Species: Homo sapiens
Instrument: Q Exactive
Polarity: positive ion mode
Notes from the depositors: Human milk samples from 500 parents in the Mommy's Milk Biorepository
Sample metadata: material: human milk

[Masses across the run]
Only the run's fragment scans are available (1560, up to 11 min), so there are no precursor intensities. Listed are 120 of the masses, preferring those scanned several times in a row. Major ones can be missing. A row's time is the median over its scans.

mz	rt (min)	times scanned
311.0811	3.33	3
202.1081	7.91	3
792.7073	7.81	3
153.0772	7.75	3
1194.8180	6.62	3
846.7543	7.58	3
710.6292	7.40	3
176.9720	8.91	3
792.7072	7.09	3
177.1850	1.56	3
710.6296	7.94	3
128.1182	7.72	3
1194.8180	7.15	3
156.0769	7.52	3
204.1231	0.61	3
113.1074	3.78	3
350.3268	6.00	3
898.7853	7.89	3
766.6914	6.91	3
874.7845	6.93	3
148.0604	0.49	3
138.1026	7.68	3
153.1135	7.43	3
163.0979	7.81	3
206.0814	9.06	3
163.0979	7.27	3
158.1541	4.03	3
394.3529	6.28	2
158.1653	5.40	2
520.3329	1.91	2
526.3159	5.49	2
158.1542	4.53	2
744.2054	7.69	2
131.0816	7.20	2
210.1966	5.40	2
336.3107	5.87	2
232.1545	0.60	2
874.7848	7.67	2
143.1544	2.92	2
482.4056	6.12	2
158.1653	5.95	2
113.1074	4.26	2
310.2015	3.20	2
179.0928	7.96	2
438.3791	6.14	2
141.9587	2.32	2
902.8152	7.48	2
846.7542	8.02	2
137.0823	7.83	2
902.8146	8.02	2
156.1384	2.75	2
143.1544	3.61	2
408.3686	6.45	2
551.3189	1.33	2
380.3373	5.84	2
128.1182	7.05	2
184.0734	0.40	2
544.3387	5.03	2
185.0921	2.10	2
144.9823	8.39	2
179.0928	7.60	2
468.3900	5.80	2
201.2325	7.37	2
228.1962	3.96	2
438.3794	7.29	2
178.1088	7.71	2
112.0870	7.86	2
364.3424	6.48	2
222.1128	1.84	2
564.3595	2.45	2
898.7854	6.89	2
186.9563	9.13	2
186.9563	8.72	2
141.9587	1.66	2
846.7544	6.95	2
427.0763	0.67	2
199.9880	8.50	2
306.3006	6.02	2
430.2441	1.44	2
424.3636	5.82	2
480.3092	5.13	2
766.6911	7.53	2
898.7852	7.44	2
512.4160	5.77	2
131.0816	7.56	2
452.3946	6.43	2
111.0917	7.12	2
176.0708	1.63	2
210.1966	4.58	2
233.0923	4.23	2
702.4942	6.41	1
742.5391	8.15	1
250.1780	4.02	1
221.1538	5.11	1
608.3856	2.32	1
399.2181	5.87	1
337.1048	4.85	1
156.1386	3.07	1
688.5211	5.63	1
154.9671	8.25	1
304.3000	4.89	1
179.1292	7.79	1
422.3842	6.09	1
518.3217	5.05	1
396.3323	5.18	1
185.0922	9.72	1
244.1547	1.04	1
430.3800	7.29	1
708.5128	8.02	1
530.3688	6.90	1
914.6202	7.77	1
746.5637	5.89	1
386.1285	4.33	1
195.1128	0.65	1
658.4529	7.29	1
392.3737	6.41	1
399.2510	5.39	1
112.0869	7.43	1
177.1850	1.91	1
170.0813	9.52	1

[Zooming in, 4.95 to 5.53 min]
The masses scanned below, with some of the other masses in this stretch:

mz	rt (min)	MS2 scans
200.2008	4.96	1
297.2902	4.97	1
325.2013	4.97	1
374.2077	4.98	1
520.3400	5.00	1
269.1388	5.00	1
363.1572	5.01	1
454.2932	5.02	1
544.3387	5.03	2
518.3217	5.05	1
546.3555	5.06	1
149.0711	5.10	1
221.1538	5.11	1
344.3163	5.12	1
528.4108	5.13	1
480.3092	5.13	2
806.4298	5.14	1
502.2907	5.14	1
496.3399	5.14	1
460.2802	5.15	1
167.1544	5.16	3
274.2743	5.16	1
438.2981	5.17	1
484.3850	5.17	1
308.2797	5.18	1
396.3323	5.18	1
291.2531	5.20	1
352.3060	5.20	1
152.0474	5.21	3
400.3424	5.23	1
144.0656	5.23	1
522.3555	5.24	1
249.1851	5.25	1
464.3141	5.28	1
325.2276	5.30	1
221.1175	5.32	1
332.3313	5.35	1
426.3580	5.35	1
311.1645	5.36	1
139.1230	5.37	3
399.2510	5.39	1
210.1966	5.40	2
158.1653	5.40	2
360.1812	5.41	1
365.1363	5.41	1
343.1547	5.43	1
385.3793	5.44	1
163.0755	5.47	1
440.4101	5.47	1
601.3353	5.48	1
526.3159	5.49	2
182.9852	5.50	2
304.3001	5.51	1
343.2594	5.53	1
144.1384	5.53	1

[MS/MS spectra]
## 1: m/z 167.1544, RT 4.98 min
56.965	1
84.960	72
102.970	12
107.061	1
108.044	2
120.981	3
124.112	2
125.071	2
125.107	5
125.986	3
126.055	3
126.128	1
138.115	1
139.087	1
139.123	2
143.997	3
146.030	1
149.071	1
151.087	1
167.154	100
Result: Best ion formula, uncertain: C10H19N2+. Possibly formed in the source.

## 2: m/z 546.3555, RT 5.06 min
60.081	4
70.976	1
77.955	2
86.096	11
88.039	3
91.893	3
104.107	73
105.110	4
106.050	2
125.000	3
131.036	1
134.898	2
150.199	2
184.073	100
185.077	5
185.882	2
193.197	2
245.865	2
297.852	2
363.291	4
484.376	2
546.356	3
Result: Level 3: LPC 20:3 | C28H52NO7P | [M+H]+.
Peaks:
546.356 C28H53NO7P+ precursor
363.291 C23H39O3+
184.073 C5H15NO4P+
104.107 C5H14NO+
86.096 C5H12N+

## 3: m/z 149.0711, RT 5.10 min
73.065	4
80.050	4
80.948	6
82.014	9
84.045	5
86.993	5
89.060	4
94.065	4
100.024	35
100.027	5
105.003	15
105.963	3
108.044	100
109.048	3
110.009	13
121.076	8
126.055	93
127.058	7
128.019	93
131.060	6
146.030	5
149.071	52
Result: Best ion formula, uncertain: C8H9N2O+. Much of the strong signal is not assigned to this ion.

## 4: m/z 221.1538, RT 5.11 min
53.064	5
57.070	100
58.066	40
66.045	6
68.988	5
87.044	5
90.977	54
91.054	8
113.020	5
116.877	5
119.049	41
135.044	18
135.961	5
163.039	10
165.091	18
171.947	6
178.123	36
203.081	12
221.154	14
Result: Likely 2,6-Di-tert-butyl-1,4-benzoquinone, CC(C)(C)C1=CC(=O)C=C(C(C)(C)C)C1=O (C14H20O2, [M+H]+). Estimated probability 0.81.
Peaks:
221.154 C14H21O2+ precursor
165.091 C10H13O2+ (piece *C1=CC(=O)C=C(C(C)(C)C)C1=O)
135.044 C8H7O2+
119.049 C8H7O+
91.054 C7H7+
87.044 C4H7O2+
57.070 C4H9+ (piece *C(C)(C)C)
Candidates for C14H20O2 [M+H]+, with the chance of each:
2,6-Di-tert-butyl-1,4-benzoquinone, CC(C)(C)C1=CC(=O)C=C(C(C)(C)C)C1=O, p=0.81
CC(C)(C)C1=CC(=O)C(C(C)(C)C)=CC1=O, p=0.07
something else, p=0.12

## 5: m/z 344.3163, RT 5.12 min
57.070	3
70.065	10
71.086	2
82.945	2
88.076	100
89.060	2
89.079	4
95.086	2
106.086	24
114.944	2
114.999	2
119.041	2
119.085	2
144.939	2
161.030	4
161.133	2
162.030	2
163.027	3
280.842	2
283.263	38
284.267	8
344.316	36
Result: [M+H]+ of C20H41NO3; a weak lead is N,N-bis(2-hydroxyethyl)hexadecanamide, CCCCCCCCCCCCCCCC(=O)N(CCO)CCO or something close to it. Estimated probability 0.65. Likely class: Fatty Acyls.
Peaks:
344.316 C20H42NO3+ precursor
283.263 C18H35O2+
106.086 C4H12NO2+
88.076 C4H10NO+
70.065 C4H8N+

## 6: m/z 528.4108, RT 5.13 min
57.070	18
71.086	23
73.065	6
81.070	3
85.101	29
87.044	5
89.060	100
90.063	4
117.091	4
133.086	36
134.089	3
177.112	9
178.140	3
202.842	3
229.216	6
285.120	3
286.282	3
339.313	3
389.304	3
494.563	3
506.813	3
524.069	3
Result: [M+NH4]+ of C26H54O9; a weak lead is CCCCCCCCCCOCCOCCOCCOCCOCCOCCOCCOCCO or something close to it. Estimated probability 0.70. Likely class: Organooxygen compounds.
Peaks:
229.216 C14H29O2+
177.112 C8H17O4+
133.086 C6H13O3+
89.060 C4H9O2+
87.044 C4H7O2+
85.101 C6H13+
73.065 C4H9O+
71.086 C5H11+
57.070 C4H9+

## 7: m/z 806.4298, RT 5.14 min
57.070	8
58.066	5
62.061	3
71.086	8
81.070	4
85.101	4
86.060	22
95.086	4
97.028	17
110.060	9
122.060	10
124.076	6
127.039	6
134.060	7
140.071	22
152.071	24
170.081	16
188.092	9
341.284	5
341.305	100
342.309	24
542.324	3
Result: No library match. No formula scored well. By mass alone: 170.081 C8H12NO3+, 152.071 C8H10NO2+, 140.071 C7H10NO2+, 127.039 C6H7O3+, 124.076 C7H10NO+, 122.060 C7H8NO+, 110.060 C6H8NO+, 97.028 C5H5O2+, 86.060 C4H8NO+, 71.086 C5H11+, 57.070 C4H9+.

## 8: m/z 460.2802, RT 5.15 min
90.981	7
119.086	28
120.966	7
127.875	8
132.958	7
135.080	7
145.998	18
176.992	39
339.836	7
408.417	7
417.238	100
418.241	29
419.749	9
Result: A weak lead: LPE O-16:1, C21H44NO6P, [M+Na]+. Estimated probability 0.52.
Peaks:
417.238 C19H39NaO6P+
176.992 C3H7NaO5P+
145.998 C2H6NNaO3P+
135.080 C9H11O+
119.086 C9H11+

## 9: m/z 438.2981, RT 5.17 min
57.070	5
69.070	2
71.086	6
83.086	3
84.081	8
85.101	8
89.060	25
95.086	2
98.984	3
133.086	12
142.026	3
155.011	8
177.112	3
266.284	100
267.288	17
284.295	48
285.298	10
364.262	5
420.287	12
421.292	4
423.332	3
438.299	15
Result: Elutes with scan 8, and the two masses fit one molecule, C21H44NO6P, as [M+Na]+ there and [M+H]+ here. C21H44NO6P, [M+H]+: LPE O-16:1 or an isomer (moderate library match). (ether lysophosphatidylethanolamine).
Peaks:
438.299 C21H45NO6P+ precursor
364.262 C18H39NO4P+
284.295 C18H38NO+
266.284 C18H36N+
155.011 C3H8O5P+
142.026 C2H9NO4P+
98.984 H4O4P+
95.086 C7H11+
85.101 C6H13+
84.081 C5H10N+
83.086 C6H11+

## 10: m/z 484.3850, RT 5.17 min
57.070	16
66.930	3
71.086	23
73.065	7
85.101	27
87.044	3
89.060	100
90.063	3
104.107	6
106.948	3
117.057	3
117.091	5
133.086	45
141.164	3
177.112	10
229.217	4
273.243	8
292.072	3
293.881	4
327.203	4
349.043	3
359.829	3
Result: [M+NH4]+ of C24H50O8; a weak lead is CCCCCCCCCCOCCOCCOCCOCCOCCOCCOCCO or something close to it. Estimated probability 0.66. Likely class: Organooxygen compounds.
Peaks:
229.217 C14H29O2+
177.112 C8H17O4+
133.086 C6H13O3+
117.091 C6H13O2+
89.060 C4H9O2+
85.101 C6H13+
73.065 C4H9O+
71.086 C5H11+
57.070 C4H9+

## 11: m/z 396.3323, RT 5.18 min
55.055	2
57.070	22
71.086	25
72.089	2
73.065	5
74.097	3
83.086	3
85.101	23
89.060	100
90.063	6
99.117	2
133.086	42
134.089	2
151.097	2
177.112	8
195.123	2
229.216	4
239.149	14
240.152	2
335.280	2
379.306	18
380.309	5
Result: [M+NH4]+ of C20H42O6; a weak lead is 2-[2-[2-[2-(2-decoxyethoxy)ethoxy]ethoxy]ethoxy]ethanol, CCCCCCCCCCOCCOCCOCCOCCOCCO or something close to it. Estimated probability 0.53. Likely class: Organooxygen compounds.
Peaks:
379.306 C20H43O6+
239.149 C10H23O6+
177.112 C8H17O4+
133.086 C6H13O3+
89.060 C4H9O2+
85.101 C6H13+
73.065 C4H9O+
71.086 C5H11+
57.070 C4H9+

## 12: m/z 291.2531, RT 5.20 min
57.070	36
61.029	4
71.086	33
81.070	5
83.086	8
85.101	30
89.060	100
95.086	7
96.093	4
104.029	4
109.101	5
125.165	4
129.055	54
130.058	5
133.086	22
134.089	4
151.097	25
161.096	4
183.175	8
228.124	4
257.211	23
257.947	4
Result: [M+H]+ of C16H34O4; a weak lead is 2-[2-(2-decoxyethoxy)ethoxy]ethanol, CCCCCCCCCCOCCOCCOCCO or something close to it. Estimated probability 0.66. Likely class: Organooxygen compounds.
Peaks:
257.211 C15H29O3+
151.097 C6H15O4+
109.101 C8H13+
95.086 C7H11+
85.101 C6H13+
83.086 C6H11+
81.070 C6H9+
71.086 C5H11+
57.070 C4H9+

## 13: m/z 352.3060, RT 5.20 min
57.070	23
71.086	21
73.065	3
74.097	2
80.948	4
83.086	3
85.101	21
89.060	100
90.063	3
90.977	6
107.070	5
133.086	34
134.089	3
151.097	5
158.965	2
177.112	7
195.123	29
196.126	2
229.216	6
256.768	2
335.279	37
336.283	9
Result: [M+NH4]+ of C18H38O5; a weak lead is 2-[2-[2-(2-decoxyethoxy)ethoxy]ethoxy]ethanol, CCCCCCCCCCOCCOCCOCCOCCO or something close to it. Estimated probability 0.61. Likely class: Organooxygen compounds.
Peaks:
335.279 C18H39O5+
195.123 C8H19O5+
151.097 C6H15O4+
107.070 C4H11O3+
85.101 C6H13+
71.086 C5H11+
57.070 C4H9+

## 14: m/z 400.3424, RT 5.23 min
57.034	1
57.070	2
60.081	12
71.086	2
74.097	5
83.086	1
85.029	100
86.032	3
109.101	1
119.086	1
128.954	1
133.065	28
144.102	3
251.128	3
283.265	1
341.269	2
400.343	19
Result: Composition C23H46NO4+; not identified further. Estimated probability 1.00. Likely class: Fatty Acyls.
Peaks:
400.343 C23H46NO4+ precursor
133.065 C9H9O+
85.029 C4H5O2+
74.097 C4H12N+
60.081 C3H10N+

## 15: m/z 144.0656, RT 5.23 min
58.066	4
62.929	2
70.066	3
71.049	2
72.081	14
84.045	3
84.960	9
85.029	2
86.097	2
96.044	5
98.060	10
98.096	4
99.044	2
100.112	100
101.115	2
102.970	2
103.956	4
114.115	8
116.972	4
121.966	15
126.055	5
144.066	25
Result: Composition C6H10NO3+; not identified further. This ion alone may not settle the call. Much of the strong signal is not assigned to this ion.

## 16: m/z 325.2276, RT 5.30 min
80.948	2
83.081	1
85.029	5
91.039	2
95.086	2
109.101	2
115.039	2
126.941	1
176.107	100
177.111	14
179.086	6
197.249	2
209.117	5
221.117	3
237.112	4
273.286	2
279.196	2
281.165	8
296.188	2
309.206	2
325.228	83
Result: Composition C21H29N2O+; not identified further. Estimated probability 0.98. Likely class: Benzene and substituted derivatives. A better scan would help confirm this.
Peaks:
325.228 C21H29N2O+ precursor
281.165 C18H21N2O+
179.086 C14H11+
176.107 C11H14NO+

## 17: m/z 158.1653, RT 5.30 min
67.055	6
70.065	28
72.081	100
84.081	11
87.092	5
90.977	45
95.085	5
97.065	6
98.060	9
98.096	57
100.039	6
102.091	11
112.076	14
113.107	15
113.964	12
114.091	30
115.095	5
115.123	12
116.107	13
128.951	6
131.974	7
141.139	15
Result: Ion C8H20N3+, likely [M+H]+ of C8H19N3; structure open. Estimated probability 0.84.
Peaks:
141.139 C8H17N2+
115.123 C6H15N2+
113.107 C6H13N2+
98.096 C6H12N+
87.092 C4H11N2+
84.081 C5H10N+
72.081 C4H10N+
70.065 C4H8N+
67.055 C5H7+

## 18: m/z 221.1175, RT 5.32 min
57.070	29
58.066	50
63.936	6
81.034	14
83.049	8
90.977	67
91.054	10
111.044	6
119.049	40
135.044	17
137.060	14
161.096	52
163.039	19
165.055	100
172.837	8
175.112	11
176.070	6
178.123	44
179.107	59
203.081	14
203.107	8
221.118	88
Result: Ion C13H17O3+, likely [M+H]+ of C13H16O3; structure open. Estimated probability 0.79.
Peaks:
221.118 C13H17O3+ precursor
203.107 C13H15O2+
179.107 C11H15O2+
175.112 C12H15O+
165.055 C9H9O3+
163.039 C9H7O3+
161.096 C11H13O+
137.060 C8H9O2+
135.044 C8H7O2+
119.049 C8H7O+
111.044 C6H7O2+
91.054 C7H7+
83.049 C5H7O+
81.034 C5H5O+
57.070 C4H9+
Candidates for C13H16O3 [M+H]+, with the chance of each:
1-(5-Acetyl-2-hydroxyphenyl)-3-methylbutan-1-one, CC(=O)c1ccc(O)c(C(=O)CC(C)C)c1, p=0.11
7-tert-butyl-1-oxaspiro[4.5]deca-6,9-diene-2,8-dione, CC(C)(C)C1=CC2(C=CC1=O)CCC(=O)O2, p=0.03
something else, p=0.86

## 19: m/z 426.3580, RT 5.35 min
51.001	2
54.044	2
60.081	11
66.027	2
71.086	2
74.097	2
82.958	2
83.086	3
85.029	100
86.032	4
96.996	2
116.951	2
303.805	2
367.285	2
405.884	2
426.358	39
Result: acylcarnitine; CAR 18:1; C25H47NO4; [M+H]+.
Peaks:
426.358 C25H48NO4+ precursor
85.029 C4H5O2+
60.081 C3H10N+

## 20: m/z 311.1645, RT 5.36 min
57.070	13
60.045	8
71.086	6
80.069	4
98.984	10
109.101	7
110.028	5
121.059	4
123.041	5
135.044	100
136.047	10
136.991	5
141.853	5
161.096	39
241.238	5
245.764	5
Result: [M+H]+ of C20H22O3; best candidate, uncertain: Avobenzone, COc1ccc(C(=O)CC(=O)c2ccc(C(C)(C)C)cc2)cc1. Estimated probability 0.59. Likely class: Linear 1,3-diarylpropanoids.
Peaks:
161.096 C11H13O+
135.044 C8H7O2+
109.101 C8H13+
71.086 C5H11+
57.070 C4H9+
Candidates for C20H22O3 [M+H]+, with the chance of each:
Avobenzone, COc1ccc(C(=O)CC(=O)c2ccc(C(C)(C)C)cc2)cc1, p=0.59
something else, p=0.41

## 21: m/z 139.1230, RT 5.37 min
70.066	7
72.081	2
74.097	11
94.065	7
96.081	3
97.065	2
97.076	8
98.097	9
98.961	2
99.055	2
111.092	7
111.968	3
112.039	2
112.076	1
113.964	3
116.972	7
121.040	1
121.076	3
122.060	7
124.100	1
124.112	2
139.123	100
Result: Best ion formula, uncertain: C8H15N2+. Estimated probability 0.88.
Peaks:
139.123 C8H15N2+ precursor
111.092 C6H11N2+
98.097 C6H12N+
97.076 C5H9N2+
96.081 C6H10N+
94.065 C6H8N+
74.097 C4H12N+
72.081 C4H10N+
70.066 C4H8N+

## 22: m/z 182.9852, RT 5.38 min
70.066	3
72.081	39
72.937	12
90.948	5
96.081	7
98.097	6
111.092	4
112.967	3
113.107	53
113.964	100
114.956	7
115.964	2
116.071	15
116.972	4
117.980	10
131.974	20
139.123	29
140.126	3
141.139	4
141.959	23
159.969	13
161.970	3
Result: Likely inorganic or metal-containing ion. Estimated probability 0.80.

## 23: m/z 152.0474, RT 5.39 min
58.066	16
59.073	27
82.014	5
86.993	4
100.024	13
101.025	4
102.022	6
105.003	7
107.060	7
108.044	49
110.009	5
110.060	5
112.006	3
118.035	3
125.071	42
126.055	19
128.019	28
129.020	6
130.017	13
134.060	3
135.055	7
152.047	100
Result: Composition C6H11KNO+; not identified further. This ion alone may not settle the call. Much of the strong signal is not assigned to this ion.

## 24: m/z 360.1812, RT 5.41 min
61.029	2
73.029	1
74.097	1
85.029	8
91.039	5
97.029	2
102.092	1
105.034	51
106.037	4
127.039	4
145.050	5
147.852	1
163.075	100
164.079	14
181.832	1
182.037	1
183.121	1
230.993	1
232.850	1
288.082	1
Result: [M+NH4]+ of C20H22O5; best candidate, uncertain: Di(propylene glycol) dibenzoate, CC(COCC(C)OC(=O)c1ccccc1)OC(=O)c1ccccc1. Estimated probability 0.62. Likely class: Benzene and substituted derivatives.
Peaks:
163.075 C10H11O2+
145.050 C6H9O4+
127.039 C6H7O3+
105.034 C7H5O+
91.039 C3H7O3+
85.029 C4H5O2+
Candidates for C20H22O5 [M+NH4]+, with the chance of each:
Di(propylene glycol) dibenzoate, CC(COCC(C)OC(=O)c1ccccc1)OC(=O)c1ccccc1, p=0.62
2-(2-benzoyloxypropoxy)propyl benzoate, CC(COC(=O)c1ccccc1)OCC(C)OC(=O)c1ccccc1, p=0.14
2-(1-benzoyloxypropan-2-yloxy)propyl benzoate, CC(COC(=O)c1ccccc1)OC(C)COC(=O)c1ccccc1, p=0.06
3-(3-benzoyloxypropoxy)propyl benzoate, O=C(OCCCOCCCOC(=O)c1ccccc1)c1ccccc1, p=0.04
something else, p=0.14

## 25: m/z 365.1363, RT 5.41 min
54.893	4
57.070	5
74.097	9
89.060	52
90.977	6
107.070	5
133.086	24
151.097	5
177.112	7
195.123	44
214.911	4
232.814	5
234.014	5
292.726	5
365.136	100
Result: Elutes with scan 24, and together they fit one molecule, C20H22O5, as [M+NH4]+ there and [M+Na]+ here. The ion is then C20H22NaO5+.
Peaks:
365.136 C20H22NaO5+ precursor
151.097 C6H15O4+
107.070 C4H11O3+
57.070 C4H9+

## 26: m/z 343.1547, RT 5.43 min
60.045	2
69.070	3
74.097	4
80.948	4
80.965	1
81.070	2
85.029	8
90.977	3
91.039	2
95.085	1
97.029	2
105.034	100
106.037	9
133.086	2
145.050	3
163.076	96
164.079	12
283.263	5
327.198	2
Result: Comes out with scan 24, and together they fit one molecule, C20H22O5, as [M+NH4]+ there and [M+H]+ here. [M+H]+ of C20H22O5; best candidate, uncertain: Di(propylene glycol) dibenzoate, CC(COCC(C)OC(=O)c1ccccc1)OC(=O)c1ccccc1. Estimated probability 0.60. Likely class: Benzene and substituted derivatives.
Peaks:
163.076 C10H11O2+
105.034 C7H5O+
85.029 C4H5O2+
Candidates for C20H22O5 [M+H]+, with the chance of each:
Di(propylene glycol) dibenzoate, CC(COCC(C)OC(=O)c1ccccc1)OC(=O)c1ccccc1, p=0.60
2-(2-benzoyloxypropoxy)propyl benzoate, CC(COC(=O)c1ccccc1)OCC(C)OC(=O)c1ccccc1, p=0.11
3-(3-benzoyloxypropoxy)propyl benzoate, O=C(OCCCOCCCOC(=O)c1ccccc1)c1ccccc1, p=0.10
2-(1-benzoyloxypropan-2-yloxy)propyl benzoate, CC(COC(=O)c1ccccc1)OC(C)COC(=O)c1ccccc1, p=0.09
something else, p=0.10

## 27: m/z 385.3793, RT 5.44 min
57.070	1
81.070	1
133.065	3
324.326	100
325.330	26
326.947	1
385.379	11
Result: [M+H]+ of C23H48N2O2; a weak lead is N,N-dimethyl-3-(octadecanoylamino)propan-1-amine oxide, CCCCCCCCCCCCCCCCCC(=O)NCCC[N+](C)(C)[O-] or something close to it. Estimated probability 0.59. Likely class: Fatty Acyls.
Peaks:
385.379 C23H49N2O2+ precursor
324.326 C21H42NO+

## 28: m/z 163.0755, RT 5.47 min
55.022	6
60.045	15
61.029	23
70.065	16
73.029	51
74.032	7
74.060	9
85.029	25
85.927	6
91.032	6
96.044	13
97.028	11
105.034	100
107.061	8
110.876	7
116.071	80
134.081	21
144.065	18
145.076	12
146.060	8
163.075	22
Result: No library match. No formula scored well. Precursor loses C6H6 to 85.029. By mass alone: 107.061 C6H7N2+, 97.028 C5H5O2+, 96.044 C5H6NO+, 85.029 C4H5O2+, 70.065 C4H8N+. Possible markers: 70.065 (proline immonium).

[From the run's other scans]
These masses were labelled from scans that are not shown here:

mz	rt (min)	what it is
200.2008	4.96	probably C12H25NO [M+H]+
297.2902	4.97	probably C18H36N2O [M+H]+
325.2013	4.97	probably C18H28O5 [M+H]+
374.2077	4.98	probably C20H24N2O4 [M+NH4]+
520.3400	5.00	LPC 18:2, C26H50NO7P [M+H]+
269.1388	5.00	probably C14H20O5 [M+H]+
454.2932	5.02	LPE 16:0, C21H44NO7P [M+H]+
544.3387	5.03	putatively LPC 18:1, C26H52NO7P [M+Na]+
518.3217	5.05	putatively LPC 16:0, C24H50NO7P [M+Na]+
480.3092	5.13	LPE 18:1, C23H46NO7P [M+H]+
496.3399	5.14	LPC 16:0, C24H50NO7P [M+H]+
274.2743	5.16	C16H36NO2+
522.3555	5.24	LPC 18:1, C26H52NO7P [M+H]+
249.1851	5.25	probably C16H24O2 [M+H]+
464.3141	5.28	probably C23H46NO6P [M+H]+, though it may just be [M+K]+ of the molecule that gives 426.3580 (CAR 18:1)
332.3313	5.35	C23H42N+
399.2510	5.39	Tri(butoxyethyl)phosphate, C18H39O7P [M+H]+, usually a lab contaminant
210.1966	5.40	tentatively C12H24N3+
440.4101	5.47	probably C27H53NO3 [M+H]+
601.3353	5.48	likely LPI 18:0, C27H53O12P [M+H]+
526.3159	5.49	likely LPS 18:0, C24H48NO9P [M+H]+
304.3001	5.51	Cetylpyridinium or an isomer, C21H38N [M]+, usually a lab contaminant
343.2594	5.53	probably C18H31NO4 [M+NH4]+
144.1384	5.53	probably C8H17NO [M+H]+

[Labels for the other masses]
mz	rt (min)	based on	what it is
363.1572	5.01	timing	probably [M+K]+ of the molecule that gives 325.2013 (C18H28O5)
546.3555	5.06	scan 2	LPC 20:3, C28H52NO7P [M+H]+
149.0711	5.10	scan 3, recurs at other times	tentatively C8H9N2O+ (the spectrum may be mixed) (perhaps background, or a peak's tail)
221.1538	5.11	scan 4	likely 2,6-Di-tert-butyl-1,4-benzoquinone, C14H20O2 [M+H]+, usually a lab contaminant
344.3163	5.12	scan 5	tentatively N,N-bis(2-hydroxyethyl)hexadecanamide or an isomer, C20H41NO3 [M+H]+, usually a lab contaminant
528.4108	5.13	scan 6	tentatively CCCCCCCCCCOCCOCCOCCOCCOCCOCCOCCOCCO or an isomer, C26H54O9 [M+NH4]+, usually a lab contaminant
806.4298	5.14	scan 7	not assigned
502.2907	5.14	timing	probably [M+Na]+ of the molecule that gives 480.3092 (LPE 18:1)
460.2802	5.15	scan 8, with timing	probably [M+Na]+ of the molecule that gives 438.2981 (tentatively LPE O-16:1 or an isomer)
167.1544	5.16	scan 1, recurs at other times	tentatively C10H19N2+ (perhaps background, or a peak's tail)
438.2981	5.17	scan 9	tentatively LPE O-16:1 or an isomer, C21H44NO6P [M+H]+
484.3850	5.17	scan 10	tentatively CCCCCCCCCCOCCOCCOCCOCCOCCOCCOCCO or an isomer, C24H50O8 [M+NH4]+, usually a lab contaminant
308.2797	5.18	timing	probably [M+NH4]+ of the molecule that gives 291.2531 (tentatively 2-[2-(2-decoxyethoxy)ethoxy]ethanol or an isomer), usually a lab contaminant
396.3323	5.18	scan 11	tentatively 2-[2-[2-[2-(2-decoxyethoxy)ethoxy]ethoxy]ethoxy]ethanol or an isomer, C20H42O6 [M+NH4]+, usually a lab contaminant
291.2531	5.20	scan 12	tentatively 2-[2-(2-decoxyethoxy)ethoxy]ethanol or an isomer, C16H34O4 [M+H]+, usually a lab contaminant
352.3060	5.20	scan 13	tentatively 2-[2-[2-(2-decoxyethoxy)ethoxy]ethoxy]ethanol or an isomer, C18H38O5 [M+NH4]+, usually a lab contaminant
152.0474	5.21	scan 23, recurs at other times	probably C6H11KNO+ (the spectrum may be mixed) (perhaps background, or a peak's tail)
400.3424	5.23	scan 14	C23H46NO4+
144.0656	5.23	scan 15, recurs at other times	probably C6H10NO3+ (the spectrum may be mixed) (perhaps background, or a peak's tail)
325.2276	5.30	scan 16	probably C21H29N2O+
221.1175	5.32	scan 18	probably C13H16O3 [M+H]+
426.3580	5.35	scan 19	CAR 18:1, C25H47NO4 [M+H]+
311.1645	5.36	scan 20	tentatively Avobenzone, C20H22O3 [M+H]+
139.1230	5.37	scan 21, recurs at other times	tentatively C8H15N2+ (perhaps background, or a peak's tail)
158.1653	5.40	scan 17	probably C8H19N3 [M+H]+
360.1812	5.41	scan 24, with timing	probably [M+NH4]+ of the molecule that gives 343.1547 (tentatively Di(propylene glycol) dibenzoate), usually a lab contaminant
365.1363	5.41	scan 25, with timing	probably [M+Na]+ of the molecule that gives 343.1547 (tentatively Di(propylene glycol) dibenzoate), usually a lab contaminant
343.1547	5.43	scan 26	tentatively Di(propylene glycol) dibenzoate, C20H22O5 [M+H]+, usually a lab contaminant
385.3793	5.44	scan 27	tentatively N,N-dimethyl-3-(octadecanoylamino)propan-1-amine oxide or an isomer, C23H48N2O2 [M+H]+, usually a lab contaminant
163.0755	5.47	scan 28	not assigned
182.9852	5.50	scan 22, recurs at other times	probably an inorganic or metal-containing ion (perhaps background, or a peak's tail)

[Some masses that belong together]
- At 4.97 min, 2 masses probably come from one molecule, C18H28O5: 325.2013 [M+H]+ and 363.1572 [M+K]+.
- At 5.13 min, 2 masses probably come from one molecule, LPE 18:1 (C23H46NO7P): 480.3092 [M+H]+ and 502.2907 [M+Na]+.
- At 5.17 min, 2 masses probably come from one molecule, tentatively LPE O-16:1 or an isomer (C21H44NO6P): 438.2981 [M+H]+ and 460.2802 [M+Na]+.
- At 5.20 min, 2 masses probably come from one molecule, tentatively 2-[2-(2-decoxyethoxy)ethoxy]ethanol or an isomer (C16H34O4), usually a lab contaminant: 291.2531 [M+H]+ and 308.2797 [M+NH4]+.
- At 5.43 min, 3 masses probably come from one molecule, tentatively Di(propylene glycol) dibenzoate (C20H22O5), usually a lab contaminant: 343.1547 [M+H]+, 365.1363 [M+Na]+ and 360.1812 [M+NH4]+.